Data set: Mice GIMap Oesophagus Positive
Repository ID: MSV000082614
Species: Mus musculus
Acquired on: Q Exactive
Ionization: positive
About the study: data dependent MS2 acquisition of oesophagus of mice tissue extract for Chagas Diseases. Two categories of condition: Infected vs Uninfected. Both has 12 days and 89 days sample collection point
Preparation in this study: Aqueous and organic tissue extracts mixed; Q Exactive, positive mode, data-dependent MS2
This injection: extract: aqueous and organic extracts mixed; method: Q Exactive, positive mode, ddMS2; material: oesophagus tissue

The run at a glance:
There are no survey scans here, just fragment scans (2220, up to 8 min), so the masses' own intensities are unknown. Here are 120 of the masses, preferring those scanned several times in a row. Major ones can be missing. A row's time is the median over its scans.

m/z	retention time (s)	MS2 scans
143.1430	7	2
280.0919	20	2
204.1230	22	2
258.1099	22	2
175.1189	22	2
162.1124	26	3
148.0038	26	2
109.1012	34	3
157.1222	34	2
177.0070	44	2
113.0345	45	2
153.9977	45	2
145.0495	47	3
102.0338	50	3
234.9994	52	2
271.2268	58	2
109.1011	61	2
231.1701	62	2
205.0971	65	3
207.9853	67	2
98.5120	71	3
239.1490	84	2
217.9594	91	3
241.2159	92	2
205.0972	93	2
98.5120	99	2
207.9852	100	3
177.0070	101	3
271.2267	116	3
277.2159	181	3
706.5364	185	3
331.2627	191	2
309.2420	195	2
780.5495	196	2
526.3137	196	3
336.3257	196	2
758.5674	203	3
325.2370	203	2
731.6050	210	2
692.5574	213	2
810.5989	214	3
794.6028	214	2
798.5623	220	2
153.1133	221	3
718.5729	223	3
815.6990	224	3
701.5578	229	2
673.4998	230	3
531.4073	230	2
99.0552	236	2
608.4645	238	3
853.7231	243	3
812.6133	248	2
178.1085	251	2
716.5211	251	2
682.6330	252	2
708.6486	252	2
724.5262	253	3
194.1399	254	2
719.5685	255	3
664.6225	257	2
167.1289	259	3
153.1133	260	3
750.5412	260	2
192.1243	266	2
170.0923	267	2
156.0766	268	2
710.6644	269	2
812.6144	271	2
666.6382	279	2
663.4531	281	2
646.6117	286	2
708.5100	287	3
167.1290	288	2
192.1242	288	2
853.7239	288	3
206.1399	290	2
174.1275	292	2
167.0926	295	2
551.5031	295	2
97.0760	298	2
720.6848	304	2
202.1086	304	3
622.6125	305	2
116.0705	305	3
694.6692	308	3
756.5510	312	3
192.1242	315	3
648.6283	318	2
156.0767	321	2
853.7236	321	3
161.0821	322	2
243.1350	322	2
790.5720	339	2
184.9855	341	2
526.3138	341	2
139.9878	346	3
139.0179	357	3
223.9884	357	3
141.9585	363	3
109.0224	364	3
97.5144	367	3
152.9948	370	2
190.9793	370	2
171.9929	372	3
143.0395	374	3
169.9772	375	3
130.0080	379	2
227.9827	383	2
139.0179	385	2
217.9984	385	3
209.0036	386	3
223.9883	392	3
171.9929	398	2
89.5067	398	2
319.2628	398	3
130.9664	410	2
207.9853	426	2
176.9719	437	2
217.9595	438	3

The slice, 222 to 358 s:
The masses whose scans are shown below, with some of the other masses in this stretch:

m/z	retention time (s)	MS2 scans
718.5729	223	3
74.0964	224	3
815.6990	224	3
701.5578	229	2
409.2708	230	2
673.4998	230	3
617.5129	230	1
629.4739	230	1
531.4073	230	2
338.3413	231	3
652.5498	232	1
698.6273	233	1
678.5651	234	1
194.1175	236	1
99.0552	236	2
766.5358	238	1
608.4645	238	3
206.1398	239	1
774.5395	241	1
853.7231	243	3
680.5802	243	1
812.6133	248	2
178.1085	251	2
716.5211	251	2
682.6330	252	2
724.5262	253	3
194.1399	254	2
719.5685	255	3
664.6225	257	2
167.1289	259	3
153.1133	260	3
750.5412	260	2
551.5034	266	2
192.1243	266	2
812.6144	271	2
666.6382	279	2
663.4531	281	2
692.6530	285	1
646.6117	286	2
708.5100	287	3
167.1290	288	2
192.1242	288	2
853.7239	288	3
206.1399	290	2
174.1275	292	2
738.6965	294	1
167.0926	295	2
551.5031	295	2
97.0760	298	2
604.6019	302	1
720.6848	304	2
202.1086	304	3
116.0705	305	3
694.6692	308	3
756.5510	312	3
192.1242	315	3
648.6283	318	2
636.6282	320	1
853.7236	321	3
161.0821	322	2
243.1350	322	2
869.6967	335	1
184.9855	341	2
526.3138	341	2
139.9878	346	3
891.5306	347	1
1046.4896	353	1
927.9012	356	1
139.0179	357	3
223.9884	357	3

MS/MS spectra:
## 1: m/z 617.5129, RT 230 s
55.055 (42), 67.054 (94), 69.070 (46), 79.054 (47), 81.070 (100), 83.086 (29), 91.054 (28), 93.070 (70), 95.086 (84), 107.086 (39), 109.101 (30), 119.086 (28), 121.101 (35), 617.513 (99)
Tentative composition C39H69O5+.
Peak assignments: 55.055 C4H7+; 67.054 C5H7+; 69.070 C5H9+; 79.054 C6H7+; 81.070 C6H9+; 83.086 C6H11+; 91.054 C7H7+; 93.070 C7H9+; 95.086 C7H11+; 107.086 C8H11+; 109.101 C8H13+; 119.086 C9H11+; 121.101 C9H13+; 617.513 precursor

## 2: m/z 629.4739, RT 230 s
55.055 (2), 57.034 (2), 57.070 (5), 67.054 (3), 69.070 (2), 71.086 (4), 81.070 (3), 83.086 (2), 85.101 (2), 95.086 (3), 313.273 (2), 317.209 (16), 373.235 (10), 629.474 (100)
Tentative composition C37H66NaO6+.
Peak assignments: 55.055 C4H7+; 57.034 C3H5O+; 57.070 C4H9+; 67.054 C5H7+; 69.070 C5H9+; 71.086 C5H11+; 81.070 C6H9+; 83.086 C6H11+; 85.101 C6H13+; 95.086 C7H11+; 313.273 C19H37O3+; 317.209 C18H30NaO3+; 373.235 C21H34NaO4+; 629.474 precursor

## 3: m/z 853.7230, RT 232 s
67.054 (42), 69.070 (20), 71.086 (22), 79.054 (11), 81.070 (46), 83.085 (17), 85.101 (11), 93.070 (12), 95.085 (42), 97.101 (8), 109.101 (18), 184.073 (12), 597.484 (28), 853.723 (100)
Fragments with one fitting formula: 109.101 C8H13+, 97.101 C7H13+, 95.085 C7H11+, 93.070 C7H9+, 85.101 C6H13+, 83.085 C6H11+, 81.070 C6H9+, 79.054 C6H7+, 71.086 C5H11+, 69.070 C5H9+, 67.054 C5H7+.

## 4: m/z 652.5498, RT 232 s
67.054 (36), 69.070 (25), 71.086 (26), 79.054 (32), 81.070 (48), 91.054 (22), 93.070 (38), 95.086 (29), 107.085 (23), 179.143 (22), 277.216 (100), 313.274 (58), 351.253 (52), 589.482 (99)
Tentative composition C39H74NO6+.
Peak assignments: 67.054 C5H7+; 69.070 C5H9+; 71.086 C5H11+; 79.054 C6H7+; 81.070 C6H9+; 91.054 C7H7+; 93.070 C7H9+; 95.086 C7H11+; 107.085 C8H11+; 179.143 C12H19O+; 277.216 C18H29O2+; 313.274 C19H37O3+; 351.253 C21H35O4+; 589.482 C37H65O5+

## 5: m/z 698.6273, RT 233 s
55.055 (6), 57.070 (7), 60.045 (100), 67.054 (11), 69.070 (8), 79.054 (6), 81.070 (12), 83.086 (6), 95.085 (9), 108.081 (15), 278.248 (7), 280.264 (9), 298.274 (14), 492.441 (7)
Tentative composition C42H84NO6+.
Peak assignments: 55.055 C4H7+; 57.070 C4H9+; 60.045 C2H6NO+; 67.054 C5H7+; 69.070 C5H9+; 79.054 C6H7+; 81.070 C6H9+; 83.086 C6H11+; 95.085 C7H11+; 108.081 C7H10N+; 278.248 C18H32NO+; 280.264 C18H34NO+; 298.274 C18H36NO2+

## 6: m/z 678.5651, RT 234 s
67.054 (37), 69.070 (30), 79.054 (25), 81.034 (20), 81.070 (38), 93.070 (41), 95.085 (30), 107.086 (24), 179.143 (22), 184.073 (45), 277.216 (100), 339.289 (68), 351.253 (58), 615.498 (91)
Candidate ion formulas, none certain: C41H76NO6+ 0.82. Assuming C41H76NO6+: fragment formulas: 615.498 C39H67O5+, 351.253 C21H35O4+, 339.289 C21H39O3+, 277.216 C18H29O2+, 179.143 C12H19O+, 107.086 C8H11+, 95.085 C7H11+, 93.070 C7H9+, 81.070 C6H9+, 81.034 C5H5O+, 79.054 C6H7+, 69.070 C5H9+, 67.054 C5H7+.

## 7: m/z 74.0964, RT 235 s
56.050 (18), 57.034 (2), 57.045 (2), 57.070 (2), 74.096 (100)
Tentative composition C4H12N+. May be an in-source fragment.

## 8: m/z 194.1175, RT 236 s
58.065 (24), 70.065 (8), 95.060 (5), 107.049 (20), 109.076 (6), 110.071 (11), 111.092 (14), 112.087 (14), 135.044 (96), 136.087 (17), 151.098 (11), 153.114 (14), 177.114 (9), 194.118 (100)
C11H16NO2+; most likely C11H15NO2 as [M+H]+. No structure assigned.
Peak assignments: 58.065 C3H8N+; 70.065 C4H8N+; 107.049 C7H7O+ (C4H9NO lost); 135.044 C8H7O2+ (C3H9N lost); 194.118 precursor

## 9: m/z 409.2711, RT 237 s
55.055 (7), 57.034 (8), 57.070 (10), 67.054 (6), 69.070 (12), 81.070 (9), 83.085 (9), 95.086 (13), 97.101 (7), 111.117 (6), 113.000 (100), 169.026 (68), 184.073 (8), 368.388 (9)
C20H42O6P+; most likely C20H41O6P as [M+H]+. No structure assigned.
Peak assignments: 55.055 C4H7+; 57.034 C3H5O+; 57.070 C4H9+; 67.054 C5H7+; 69.070 C5H9+; 81.070 C6H9+; 83.085 C6H11+; 95.086 C7H11+; 97.101 C7H13+; 111.117 C8H15+; 113.000 CH6O4P+; 169.026 C4H10O5P+
Ranked candidates for C20H41O6P [M+H]+: 0.19 CCCCCCCCCCCCCCCC1OCC(COP(=O)(O)OC)O1 (in silico); 0.81 not listed

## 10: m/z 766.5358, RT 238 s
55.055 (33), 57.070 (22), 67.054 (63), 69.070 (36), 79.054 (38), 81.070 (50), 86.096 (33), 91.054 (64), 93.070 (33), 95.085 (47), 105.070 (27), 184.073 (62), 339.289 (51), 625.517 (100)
The ion is C43H77NO8P+. Class: Glycerophospholipids.
Peak assignments: 55.055 C4H7+; 57.070 C4H9+; 67.054 C5H7+; 69.070 C5H9+; 79.054 C6H7+; 81.070 C6H9+; 86.096 C5H12N+; 91.054 C7H7+; 93.070 C7H9+; 95.085 C7H11+; 105.070 C8H9+; 184.073 C5H15NO4P+; 339.289 C21H39O3+

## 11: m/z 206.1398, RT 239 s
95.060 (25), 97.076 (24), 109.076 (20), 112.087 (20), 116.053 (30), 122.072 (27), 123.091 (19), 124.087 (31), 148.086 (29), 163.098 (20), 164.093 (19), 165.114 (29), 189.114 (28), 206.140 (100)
Tentative composition C10H16N5+.
Peak assignments: 95.060 C5H7N2+; 97.076 C5H9N2+; 109.076 C6H9N2+ (C4H7N3 lost); 112.087 C5H10N3+ (C5H6N2 lost); 122.072 C6H8N3+ (C4H8N2 lost); 123.091 C7H11N2+ (C3H5N3 lost); 124.087 C6H10N3+ (C4H6N2 lost); 148.086 C8H10N3+ (C2H6N2 lost); 163.098 C8H11N4+ (C2H5N lost); 164.093 C7H10N5+ (C3H6 lost); 165.114 C8H13N4+ (C2H3N lost); 189.114 C10H13N4+ (NH3 lost); 206.140 precursor

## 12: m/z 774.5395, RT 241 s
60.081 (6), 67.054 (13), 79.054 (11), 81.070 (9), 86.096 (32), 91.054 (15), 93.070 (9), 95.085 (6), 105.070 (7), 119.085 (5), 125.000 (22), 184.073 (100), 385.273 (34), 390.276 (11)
Tentative composition C45H77NO7P+. A better scan would help confirm this.
Peak assignments: 60.081 C3H10N+; 67.054 C5H7+; 79.054 C6H7+; 81.070 C6H9+; 86.096 C5H12N+; 91.054 C7H7+; 93.070 C7H9+; 95.085 C7H11+; 105.070 C8H9+; 119.085 C9H11+; 125.000 C2H6O4P+; 184.073 C5H15NO4P+; 385.273 C25H37O3+; 390.276 C20H41NO4P+

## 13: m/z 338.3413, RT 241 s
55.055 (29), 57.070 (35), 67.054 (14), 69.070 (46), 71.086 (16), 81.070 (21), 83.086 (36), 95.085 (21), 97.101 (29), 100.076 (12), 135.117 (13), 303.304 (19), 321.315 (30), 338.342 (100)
C22H44NO+; most likely C22H43NO as [M+H]+. No structure assigned. Class: Fatty Acyls.
Peak assignments: 55.055 C4H7+; 57.070 C4H9+; 67.054 C5H7+; 69.070 C5H9+; 71.086 C5H11+; 81.070 C6H9+; 83.086 C6H11+; 95.085 C7H11+; 97.101 C7H13+; 100.076 C5H10NO+; 135.117 C10H15+; 303.304 C22H39+ (H2O + NH3 lost); 321.315 C22H41O+ (NH3 lost); 338.342 precursor

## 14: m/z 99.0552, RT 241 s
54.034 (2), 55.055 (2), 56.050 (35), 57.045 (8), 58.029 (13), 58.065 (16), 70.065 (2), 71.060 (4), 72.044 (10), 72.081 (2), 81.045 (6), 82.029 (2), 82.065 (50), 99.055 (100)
C4H7N2O+; most likely C4H6N2O as [M+H]+. No structure assigned.
Peak assignments: 54.034 C3H4N+ (CH3NO lost); 56.050 C3H6N+ (HNCO lost); 57.045 C2H5N2+ (C2H2O lost); 58.029 C2H4NO+ (C2H3N lost); 71.060 C3H7N2+ (CO lost); 72.044 C3H6NO+ (HCN lost); 81.045 C4H5N2+ (H2O lost); 82.029 C4H4NO+ (NH3 lost); 99.055 precursor

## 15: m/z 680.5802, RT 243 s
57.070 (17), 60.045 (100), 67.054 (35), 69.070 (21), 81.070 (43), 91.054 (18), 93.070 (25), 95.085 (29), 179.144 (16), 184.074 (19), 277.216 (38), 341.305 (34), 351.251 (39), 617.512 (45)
Fragments with one fitting formula: 95.085 C7H11+, 93.070 C7H9+, 91.054 C7H7+, 81.070 C6H9+, 69.070 C5H9+, 67.054 C5H7+, 60.045 C2H6NO+, 57.070 C4H9+.

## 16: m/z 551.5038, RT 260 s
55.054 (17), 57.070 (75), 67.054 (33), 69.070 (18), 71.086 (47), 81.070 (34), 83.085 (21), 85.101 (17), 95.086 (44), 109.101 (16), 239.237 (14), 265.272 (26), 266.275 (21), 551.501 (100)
Tentative composition C35H67O4+.
Peak assignments: 55.054 C4H7+; 57.070 C4H9+; 67.054 C5H7+; 69.070 C5H9+; 71.086 C5H11+; 81.070 C6H9+; 83.085 C6H11+; 85.101 C6H13+; 95.086 C7H11+; 109.101 C8H13+; 239.237 C16H31O+; 551.501 precursor

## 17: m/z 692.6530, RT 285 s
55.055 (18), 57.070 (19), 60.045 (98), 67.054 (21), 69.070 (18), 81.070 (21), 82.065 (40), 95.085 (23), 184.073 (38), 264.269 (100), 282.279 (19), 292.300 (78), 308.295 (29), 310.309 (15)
Best formula C44H85NO4 as [M+H]+; not identified further.
Peak assignments: 55.055 C4H7+; 57.070 C4H9+; 60.045 C2H6NO+; 67.054 C5H7+; 69.070 C5H9+; 81.070 C6H9+; 82.065 C5H8N+; 95.085 C7H11+; 264.269 C18H34N+; 282.279 C18H36NO+; 292.300 C20H38N+; 308.295 C20H38NO+; 310.309 C20H40NO+

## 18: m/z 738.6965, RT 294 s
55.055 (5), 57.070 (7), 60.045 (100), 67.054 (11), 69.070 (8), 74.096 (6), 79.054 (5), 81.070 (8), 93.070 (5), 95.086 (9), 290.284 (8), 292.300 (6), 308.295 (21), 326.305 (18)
The ion is C46H92NO5+. Class: Sphingolipids.
Peak assignments: 55.055 C4H7+; 57.070 C4H9+; 60.045 C2H6NO+; 67.054 C5H7+; 69.070 C5H9+; 74.096 C4H12N+; 79.054 C6H7+; 81.070 C6H9+; 93.070 C7H9+; 95.086 C7H11+; 290.284 C20H36N+; 292.300 C20H38N+; 308.295 C20H38NO+; 326.305 C20H40NO2+

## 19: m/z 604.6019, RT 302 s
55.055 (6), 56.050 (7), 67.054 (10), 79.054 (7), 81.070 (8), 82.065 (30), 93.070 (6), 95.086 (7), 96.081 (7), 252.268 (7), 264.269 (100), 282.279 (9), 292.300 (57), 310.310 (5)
ceramide; Cer 40:1;O2; C40H79NO3; [M+H-H2O]+.
Peak assignments: 55.055 C4H7+; 56.050 C3H6N+; 67.054 C5H7+; 79.054 C6H7+; 81.070 C6H9+; 82.065 C5H8N+; 93.070 C7H9+; 95.086 C7H11+; 96.081 C6H10N+; 252.268 C17H34N+; 264.269 C18H34N+; 282.279 C18H36NO+; 292.300 C20H38N+; 310.310 C20H40NO+

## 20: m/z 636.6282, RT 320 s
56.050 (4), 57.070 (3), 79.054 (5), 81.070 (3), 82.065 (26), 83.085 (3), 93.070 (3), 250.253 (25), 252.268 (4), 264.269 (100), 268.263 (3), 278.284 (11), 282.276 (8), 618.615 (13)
A weak lead: Cer 41:1;O2, C41H81NO3, [M+H]+.
Peak assignments: 79.054 C6H7+; 82.065 C5H8N+; 250.253 C17H32N+; 264.269 C18H34N+; 278.284 C19H36N+

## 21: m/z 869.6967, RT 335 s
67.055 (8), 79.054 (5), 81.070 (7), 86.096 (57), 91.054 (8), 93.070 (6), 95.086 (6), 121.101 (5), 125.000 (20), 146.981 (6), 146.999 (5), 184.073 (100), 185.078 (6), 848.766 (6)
Fragments with one fitting formula: 121.101 C9H13+, 95.086 C7H11+, 93.070 C7H9+, 91.054 C7H7+, 86.096 C5H12N+, 81.070 C6H9+, 67.055 C5H7+.

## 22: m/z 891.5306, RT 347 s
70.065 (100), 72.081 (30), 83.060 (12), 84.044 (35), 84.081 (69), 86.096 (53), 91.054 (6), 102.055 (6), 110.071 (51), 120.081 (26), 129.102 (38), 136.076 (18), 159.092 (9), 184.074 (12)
Tentative composition C42H71N10O11+. This spectrum alone may not be enough to confirm it.
Peak assignments: 70.065 C4H8N+; 72.081 C4H10N+; 83.060 C4H7N2+; 84.044 C4H6NO+; 84.081 C5H10N+; 86.096 C5H12N+; 91.054 C7H7+; 102.055 C4H8NO2+; 110.071 C5H8N3+; 120.081 C8H10N+; 129.102 C6H13N2O+; 136.076 C8H10NO+; 159.092 C10H11N2+

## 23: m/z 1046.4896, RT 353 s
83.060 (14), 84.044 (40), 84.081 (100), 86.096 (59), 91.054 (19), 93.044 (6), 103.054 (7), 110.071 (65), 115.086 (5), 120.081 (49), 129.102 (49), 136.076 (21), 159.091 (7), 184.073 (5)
Fragments with one fitting formula: 159.091 C10H11N2+, 136.076 C8H10NO+, 129.102 C6H13N2O+, 120.081 C8H10N+, 115.086 C5H11N2O+, 110.071 C5H8N3+, 103.054 C8H7+, 93.044 C5H5N2+, 91.054 C7H7+, 86.096 C5H12N+, 84.081 C5H10N+, 84.044 C4H6NO+, 83.060 C4H7N2+.

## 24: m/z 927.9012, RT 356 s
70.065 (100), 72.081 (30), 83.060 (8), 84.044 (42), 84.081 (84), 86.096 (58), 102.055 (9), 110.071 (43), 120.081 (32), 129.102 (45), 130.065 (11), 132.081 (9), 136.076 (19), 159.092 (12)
Fragments with one fitting formula: 159.092 C10H11N2+, 136.076 C8H10NO+, 132.081 C9H10N+, 130.065 C9H8N+, 129.102 C6H13N2O+, 120.081 C8H10N+, 110.071 C5H8N3+, 102.055 C4H8NO2+, 86.096 C5H12N+, 84.081 C5H10N+, 84.044 C4H6NO+, 83.060 C4H7N2+, 72.081 C4H10N+, 70.065 C4H8N+.

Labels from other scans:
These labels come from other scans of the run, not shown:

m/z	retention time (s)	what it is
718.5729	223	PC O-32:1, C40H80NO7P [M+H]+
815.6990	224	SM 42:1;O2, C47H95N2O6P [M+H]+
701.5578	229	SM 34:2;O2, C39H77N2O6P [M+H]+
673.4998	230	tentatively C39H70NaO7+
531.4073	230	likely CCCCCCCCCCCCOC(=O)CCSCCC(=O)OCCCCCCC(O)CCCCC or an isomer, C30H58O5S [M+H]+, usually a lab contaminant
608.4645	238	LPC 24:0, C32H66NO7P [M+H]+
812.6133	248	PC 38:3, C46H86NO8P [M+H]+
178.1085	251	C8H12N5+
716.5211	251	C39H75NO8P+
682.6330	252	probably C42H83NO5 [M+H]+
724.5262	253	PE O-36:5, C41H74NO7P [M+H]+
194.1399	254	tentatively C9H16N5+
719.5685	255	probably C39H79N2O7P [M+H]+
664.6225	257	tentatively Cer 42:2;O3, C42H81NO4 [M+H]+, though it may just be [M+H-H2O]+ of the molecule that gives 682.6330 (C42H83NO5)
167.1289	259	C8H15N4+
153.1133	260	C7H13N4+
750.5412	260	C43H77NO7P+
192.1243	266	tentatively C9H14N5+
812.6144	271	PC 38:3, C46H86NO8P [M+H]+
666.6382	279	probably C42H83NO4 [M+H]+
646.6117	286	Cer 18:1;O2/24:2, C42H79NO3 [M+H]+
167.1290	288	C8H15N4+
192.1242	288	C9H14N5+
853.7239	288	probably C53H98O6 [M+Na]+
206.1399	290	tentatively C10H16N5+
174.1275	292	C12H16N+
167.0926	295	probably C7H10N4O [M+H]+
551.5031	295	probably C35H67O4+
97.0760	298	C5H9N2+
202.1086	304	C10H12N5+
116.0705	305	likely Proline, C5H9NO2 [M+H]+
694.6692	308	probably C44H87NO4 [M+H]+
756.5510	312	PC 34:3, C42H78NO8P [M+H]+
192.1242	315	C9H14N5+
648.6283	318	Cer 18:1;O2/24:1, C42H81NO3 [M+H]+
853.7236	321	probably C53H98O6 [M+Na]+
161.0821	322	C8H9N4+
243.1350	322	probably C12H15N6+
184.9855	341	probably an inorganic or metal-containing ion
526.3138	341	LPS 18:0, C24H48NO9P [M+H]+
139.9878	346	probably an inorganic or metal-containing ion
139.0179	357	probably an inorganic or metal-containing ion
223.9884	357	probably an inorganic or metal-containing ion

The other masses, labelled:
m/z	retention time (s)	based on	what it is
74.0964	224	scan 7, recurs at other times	tentatively C4H12N+ (perhaps background, or a peak's tail)
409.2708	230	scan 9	probably C20H41O6P [M+H]+
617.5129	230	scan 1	tentatively C39H69O5+
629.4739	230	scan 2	tentatively C37H66NaO6+
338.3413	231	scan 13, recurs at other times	probably C22H43NO [M+H]+ (perhaps background, or a peak's tail)
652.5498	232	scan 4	tentatively C39H74NO6+
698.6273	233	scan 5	tentatively C42H84NO6+
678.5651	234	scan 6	unknown
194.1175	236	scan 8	probably C11H15NO2 [M+H]+
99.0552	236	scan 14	probably C4H6N2O [M+H]+
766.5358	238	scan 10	C43H77NO8P+
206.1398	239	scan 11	tentatively C10H16N5+
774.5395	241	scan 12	tentatively C45H77NO7P+
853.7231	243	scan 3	unknown
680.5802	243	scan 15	unknown
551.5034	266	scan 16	tentatively C35H67O4+
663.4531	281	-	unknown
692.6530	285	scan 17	probably C44H85NO4 [M+H]+
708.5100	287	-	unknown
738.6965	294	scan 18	C46H92NO5+
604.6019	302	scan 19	Cer 40:1;O2, C40H79NO3 [M+H-H2O]+
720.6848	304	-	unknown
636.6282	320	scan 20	tentatively Cer 41:1;O2, C41H81NO3 [M+H]+
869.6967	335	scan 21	unknown
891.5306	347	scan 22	tentatively C42H71N10O11+
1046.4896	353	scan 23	unknown
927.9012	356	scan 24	unknown